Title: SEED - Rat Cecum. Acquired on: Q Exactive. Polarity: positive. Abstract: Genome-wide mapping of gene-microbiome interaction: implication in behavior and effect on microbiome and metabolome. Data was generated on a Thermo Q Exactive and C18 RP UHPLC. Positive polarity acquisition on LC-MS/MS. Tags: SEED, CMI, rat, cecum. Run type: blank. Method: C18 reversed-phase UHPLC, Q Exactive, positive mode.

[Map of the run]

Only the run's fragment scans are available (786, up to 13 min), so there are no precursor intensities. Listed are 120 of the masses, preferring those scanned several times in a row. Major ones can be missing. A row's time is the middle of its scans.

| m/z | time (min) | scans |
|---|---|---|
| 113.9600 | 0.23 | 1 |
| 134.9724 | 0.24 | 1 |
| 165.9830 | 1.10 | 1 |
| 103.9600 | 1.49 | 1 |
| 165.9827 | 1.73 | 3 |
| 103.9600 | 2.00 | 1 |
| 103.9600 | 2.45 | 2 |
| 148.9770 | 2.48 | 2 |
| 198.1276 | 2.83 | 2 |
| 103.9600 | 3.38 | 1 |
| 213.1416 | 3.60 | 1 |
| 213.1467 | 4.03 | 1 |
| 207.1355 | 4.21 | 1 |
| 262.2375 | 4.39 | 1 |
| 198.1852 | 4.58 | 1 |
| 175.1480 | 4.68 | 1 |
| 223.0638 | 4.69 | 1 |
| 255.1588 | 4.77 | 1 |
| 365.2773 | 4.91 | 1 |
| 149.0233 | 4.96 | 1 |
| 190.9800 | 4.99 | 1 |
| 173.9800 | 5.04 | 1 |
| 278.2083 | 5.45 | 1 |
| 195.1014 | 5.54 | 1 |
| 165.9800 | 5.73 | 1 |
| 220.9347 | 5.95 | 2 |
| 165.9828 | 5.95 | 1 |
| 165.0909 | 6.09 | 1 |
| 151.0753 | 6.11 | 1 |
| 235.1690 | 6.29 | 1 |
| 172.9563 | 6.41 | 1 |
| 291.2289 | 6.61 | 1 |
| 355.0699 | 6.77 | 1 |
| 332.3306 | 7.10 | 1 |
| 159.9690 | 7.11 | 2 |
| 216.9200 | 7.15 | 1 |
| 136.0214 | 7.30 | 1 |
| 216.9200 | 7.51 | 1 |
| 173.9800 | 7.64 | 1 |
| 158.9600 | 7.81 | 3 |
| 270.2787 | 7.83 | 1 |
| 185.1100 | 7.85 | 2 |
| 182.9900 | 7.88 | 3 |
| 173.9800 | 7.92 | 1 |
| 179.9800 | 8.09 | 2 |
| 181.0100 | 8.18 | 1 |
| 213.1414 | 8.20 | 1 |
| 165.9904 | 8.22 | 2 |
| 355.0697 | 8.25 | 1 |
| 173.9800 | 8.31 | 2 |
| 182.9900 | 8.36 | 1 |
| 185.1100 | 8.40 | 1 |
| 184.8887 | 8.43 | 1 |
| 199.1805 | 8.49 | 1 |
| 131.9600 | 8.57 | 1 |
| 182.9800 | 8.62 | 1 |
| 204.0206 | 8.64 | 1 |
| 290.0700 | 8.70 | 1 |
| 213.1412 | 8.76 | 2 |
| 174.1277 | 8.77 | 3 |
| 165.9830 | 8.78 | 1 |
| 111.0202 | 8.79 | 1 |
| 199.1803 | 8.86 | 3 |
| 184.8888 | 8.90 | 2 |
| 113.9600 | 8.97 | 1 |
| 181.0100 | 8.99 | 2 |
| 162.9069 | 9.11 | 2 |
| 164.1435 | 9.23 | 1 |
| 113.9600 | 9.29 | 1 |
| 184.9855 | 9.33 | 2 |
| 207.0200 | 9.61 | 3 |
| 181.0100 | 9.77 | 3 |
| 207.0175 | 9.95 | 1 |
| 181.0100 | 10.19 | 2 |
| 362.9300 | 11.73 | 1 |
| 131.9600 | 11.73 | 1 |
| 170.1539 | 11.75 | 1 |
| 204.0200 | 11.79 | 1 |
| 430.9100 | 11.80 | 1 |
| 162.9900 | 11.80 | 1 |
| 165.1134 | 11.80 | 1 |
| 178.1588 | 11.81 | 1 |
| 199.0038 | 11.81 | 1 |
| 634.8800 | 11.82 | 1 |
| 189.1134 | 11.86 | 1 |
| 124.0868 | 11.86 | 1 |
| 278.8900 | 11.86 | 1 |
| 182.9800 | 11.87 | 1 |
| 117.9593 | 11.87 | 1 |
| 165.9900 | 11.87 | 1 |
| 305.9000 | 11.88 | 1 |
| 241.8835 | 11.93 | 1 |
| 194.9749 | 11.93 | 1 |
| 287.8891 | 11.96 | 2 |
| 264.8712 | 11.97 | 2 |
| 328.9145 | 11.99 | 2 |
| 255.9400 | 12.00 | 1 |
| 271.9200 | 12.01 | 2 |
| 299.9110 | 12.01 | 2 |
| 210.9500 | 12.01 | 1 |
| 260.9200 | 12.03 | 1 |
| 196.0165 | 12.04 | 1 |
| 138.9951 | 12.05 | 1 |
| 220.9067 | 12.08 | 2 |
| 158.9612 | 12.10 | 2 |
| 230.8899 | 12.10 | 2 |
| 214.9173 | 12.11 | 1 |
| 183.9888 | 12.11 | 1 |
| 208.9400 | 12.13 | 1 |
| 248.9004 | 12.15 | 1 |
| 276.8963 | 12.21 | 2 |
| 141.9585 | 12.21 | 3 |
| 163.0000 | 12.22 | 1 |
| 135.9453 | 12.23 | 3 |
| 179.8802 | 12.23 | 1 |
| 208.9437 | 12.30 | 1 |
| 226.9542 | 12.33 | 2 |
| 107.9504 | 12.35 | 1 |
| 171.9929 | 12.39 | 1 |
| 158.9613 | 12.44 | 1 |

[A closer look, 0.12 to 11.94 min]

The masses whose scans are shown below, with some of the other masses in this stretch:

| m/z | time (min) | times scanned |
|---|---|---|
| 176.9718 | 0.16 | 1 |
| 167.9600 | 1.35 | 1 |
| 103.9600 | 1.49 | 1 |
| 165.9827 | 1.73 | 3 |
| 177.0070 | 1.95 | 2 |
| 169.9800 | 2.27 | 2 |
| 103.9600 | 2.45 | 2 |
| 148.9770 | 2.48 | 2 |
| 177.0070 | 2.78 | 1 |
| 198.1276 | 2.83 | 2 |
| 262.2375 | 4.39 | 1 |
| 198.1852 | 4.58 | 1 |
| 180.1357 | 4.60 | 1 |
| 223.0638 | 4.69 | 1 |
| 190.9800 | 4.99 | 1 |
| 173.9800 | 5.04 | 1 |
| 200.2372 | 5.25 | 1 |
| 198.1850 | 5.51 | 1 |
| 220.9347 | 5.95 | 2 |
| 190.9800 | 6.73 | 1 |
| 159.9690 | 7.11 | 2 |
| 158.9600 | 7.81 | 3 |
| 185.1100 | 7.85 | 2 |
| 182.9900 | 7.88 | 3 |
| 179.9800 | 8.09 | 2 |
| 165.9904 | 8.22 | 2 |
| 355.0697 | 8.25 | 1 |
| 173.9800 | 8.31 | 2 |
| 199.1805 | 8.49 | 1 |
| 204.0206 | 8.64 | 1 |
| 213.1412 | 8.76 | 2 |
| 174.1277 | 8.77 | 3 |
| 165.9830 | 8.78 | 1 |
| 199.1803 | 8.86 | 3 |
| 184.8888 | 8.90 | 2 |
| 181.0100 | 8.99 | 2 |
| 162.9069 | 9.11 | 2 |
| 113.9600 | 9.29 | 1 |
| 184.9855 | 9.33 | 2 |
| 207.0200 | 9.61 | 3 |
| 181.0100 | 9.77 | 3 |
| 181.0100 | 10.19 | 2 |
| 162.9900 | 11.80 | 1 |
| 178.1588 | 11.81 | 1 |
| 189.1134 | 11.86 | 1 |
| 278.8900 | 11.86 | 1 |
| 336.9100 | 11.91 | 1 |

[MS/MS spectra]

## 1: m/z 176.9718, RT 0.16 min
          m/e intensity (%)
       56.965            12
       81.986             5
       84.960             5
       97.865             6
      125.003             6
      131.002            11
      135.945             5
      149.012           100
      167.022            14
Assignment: Probably not a sample metabolite as such: iron adduct ion, FeC4H6N2ONa+. A better scan would help confirm this. (p = 0.80)

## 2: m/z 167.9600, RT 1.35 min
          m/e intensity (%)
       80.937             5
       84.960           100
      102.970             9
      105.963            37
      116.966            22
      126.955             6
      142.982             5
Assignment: Reads as inorganic or metal-containing ion. (p = 0.80)

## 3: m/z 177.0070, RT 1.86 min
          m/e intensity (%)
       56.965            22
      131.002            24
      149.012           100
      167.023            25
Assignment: Probably not a sample metabolite as such: calcium adduct ion, CaC4H9O5+. (p = 0.97)

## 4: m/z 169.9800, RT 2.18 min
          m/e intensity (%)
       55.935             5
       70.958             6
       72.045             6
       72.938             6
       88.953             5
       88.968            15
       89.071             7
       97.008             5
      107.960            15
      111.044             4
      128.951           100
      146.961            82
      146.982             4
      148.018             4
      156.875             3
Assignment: Reads as inorganic or metal-containing ion. (p = 0.80)

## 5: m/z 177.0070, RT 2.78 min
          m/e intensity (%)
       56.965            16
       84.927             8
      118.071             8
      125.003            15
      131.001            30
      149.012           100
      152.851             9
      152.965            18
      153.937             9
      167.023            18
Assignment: Probably not a sample metabolite as such: calcium adduct ion, CaC4H9O5+. (p = 0.97)

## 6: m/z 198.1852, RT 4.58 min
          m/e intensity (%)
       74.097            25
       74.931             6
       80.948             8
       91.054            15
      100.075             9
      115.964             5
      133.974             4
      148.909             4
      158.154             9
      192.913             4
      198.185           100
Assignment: Tentative composition C12H24NO+. The call may need more than this one scan. (p = 0.82).
Peaks:
198.185 = C12H24NO+ precursor
158.154 = C9H20NO+
100.075 = C5H10NO+
91.054 = C7H7+
74.097 = C4H12N+

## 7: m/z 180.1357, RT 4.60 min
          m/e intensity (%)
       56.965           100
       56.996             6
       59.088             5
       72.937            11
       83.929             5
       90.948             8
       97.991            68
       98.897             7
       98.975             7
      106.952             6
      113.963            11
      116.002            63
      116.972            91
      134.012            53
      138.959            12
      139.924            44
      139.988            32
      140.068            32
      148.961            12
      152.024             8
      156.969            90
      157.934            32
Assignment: The ion is C9H19NNaO+. Another ion of the same compound would help confirm this. Some main peaks are unassigned, so the spectrum may be mixed.

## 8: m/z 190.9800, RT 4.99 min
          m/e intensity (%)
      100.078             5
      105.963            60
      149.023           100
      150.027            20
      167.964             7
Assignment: Reads as inorganic or metal-containing ion. A better scan would help confirm this. (p = 0.71)

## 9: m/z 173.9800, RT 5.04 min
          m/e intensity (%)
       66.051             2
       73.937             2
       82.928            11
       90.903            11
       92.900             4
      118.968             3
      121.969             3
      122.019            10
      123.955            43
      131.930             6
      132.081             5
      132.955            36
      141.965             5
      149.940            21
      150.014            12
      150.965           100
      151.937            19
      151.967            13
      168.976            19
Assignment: Reads as inorganic or metal-containing ion. (p = 0.80)

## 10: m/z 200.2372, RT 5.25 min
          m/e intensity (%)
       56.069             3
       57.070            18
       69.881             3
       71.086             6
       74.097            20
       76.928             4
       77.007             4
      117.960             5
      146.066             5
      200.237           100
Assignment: The ion is C13H30N+. (p = 0.96). Likely class: Organonitrogen compounds. A better scan would help confirm this.
Peaks:
200.237 = C13H30N+ precursor
74.097 = C4H12N+
71.086 = C5H11+
57.070 = C4H9+

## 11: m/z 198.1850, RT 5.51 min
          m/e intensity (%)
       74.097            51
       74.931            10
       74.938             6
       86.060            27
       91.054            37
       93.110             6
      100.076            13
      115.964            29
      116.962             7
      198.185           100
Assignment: Tentative composition C12H24NO+. (p = 0.90).
Peaks:
198.185 = C12H24NO+ precursor
100.076 = C5H10NO+
91.054 = C7H7+
86.060 = C4H8NO+
74.097 = C4H12N+

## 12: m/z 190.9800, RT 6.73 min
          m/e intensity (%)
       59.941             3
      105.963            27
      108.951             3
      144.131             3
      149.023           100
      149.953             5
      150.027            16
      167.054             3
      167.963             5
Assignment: Reads as inorganic or metal-containing ion. (p = 0.80)

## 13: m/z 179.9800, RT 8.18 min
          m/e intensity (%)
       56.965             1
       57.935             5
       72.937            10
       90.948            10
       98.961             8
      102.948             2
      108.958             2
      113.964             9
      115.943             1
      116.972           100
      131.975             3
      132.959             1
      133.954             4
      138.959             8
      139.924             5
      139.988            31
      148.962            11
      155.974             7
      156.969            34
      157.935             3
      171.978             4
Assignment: Reads as inorganic or metal-containing ion. (p = 0.80)

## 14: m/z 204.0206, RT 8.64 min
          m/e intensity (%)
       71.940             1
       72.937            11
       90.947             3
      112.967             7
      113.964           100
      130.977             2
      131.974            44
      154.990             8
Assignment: Reads as inorganic or metal-containing ion. (p = 0.80)

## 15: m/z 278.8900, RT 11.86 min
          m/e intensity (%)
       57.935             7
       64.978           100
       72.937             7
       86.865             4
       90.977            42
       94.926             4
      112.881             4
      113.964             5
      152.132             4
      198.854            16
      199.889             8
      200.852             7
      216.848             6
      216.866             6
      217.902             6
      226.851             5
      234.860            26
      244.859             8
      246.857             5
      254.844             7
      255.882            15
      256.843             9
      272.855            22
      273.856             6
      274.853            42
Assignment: Reads as inorganic or metal-containing ion. (p = 0.80)

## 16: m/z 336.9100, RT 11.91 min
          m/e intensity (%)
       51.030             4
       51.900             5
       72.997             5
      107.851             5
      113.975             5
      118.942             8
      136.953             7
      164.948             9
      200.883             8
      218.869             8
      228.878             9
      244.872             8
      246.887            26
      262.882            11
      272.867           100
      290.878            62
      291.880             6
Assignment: Reads as inorganic or metal-containing ion. (p = 0.80)

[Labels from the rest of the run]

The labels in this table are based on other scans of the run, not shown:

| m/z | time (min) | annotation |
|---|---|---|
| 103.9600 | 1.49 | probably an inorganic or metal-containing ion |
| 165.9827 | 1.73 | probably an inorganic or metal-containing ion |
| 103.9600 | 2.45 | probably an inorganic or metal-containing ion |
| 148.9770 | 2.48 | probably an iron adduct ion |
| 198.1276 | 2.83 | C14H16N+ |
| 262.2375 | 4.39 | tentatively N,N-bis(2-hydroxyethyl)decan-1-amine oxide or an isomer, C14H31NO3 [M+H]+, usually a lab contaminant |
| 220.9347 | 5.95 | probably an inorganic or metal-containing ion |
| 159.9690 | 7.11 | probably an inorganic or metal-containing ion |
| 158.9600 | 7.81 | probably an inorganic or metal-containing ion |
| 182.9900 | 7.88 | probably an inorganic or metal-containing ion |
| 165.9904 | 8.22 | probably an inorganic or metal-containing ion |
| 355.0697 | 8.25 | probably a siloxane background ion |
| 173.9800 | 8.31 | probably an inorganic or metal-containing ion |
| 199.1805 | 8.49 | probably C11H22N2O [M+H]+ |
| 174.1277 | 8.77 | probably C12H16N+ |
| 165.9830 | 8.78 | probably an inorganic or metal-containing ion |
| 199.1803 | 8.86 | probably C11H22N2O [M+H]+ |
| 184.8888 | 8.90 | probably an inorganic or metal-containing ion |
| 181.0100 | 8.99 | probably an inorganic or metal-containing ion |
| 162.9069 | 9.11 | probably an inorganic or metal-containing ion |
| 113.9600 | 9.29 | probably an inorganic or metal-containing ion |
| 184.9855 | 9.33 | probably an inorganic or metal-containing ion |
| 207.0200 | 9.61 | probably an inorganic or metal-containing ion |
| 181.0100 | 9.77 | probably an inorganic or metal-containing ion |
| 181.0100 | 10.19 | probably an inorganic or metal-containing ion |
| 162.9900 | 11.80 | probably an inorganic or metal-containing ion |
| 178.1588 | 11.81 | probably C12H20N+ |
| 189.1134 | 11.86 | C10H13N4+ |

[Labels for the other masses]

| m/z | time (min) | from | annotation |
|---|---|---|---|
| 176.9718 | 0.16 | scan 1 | probably an iron adduct ion |
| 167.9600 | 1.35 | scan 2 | probably an inorganic or metal-containing ion |
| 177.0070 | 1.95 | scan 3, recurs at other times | probably a calcium adduct ion (perhaps background, or a peak's tail) |
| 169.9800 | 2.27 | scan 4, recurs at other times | probably an inorganic or metal-containing ion (perhaps background, or a peak's tail) |
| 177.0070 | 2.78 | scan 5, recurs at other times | probably a calcium adduct ion (perhaps background, or a peak's tail) |
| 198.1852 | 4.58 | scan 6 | tentatively C12H24NO+ |
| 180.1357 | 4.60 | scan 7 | probably C9H19NNaO+ (the spectrum may be mixed) |
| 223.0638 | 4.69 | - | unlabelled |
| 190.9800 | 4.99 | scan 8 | probably an inorganic or metal-containing ion |
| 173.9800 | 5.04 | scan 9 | probably an inorganic or metal-containing ion |
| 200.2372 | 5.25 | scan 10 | probably C13H30N+ |
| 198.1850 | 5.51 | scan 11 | tentatively C12H24NO+ |
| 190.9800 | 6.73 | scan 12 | probably an inorganic or metal-containing ion |
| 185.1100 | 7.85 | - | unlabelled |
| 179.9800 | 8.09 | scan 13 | probably an inorganic or metal-containing ion |
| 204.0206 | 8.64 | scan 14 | probably an inorganic or metal-containing ion |
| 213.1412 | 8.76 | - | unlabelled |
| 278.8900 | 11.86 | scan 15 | probably an inorganic or metal-containing ion |
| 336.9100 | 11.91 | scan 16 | probably an inorganic or metal-containing ion |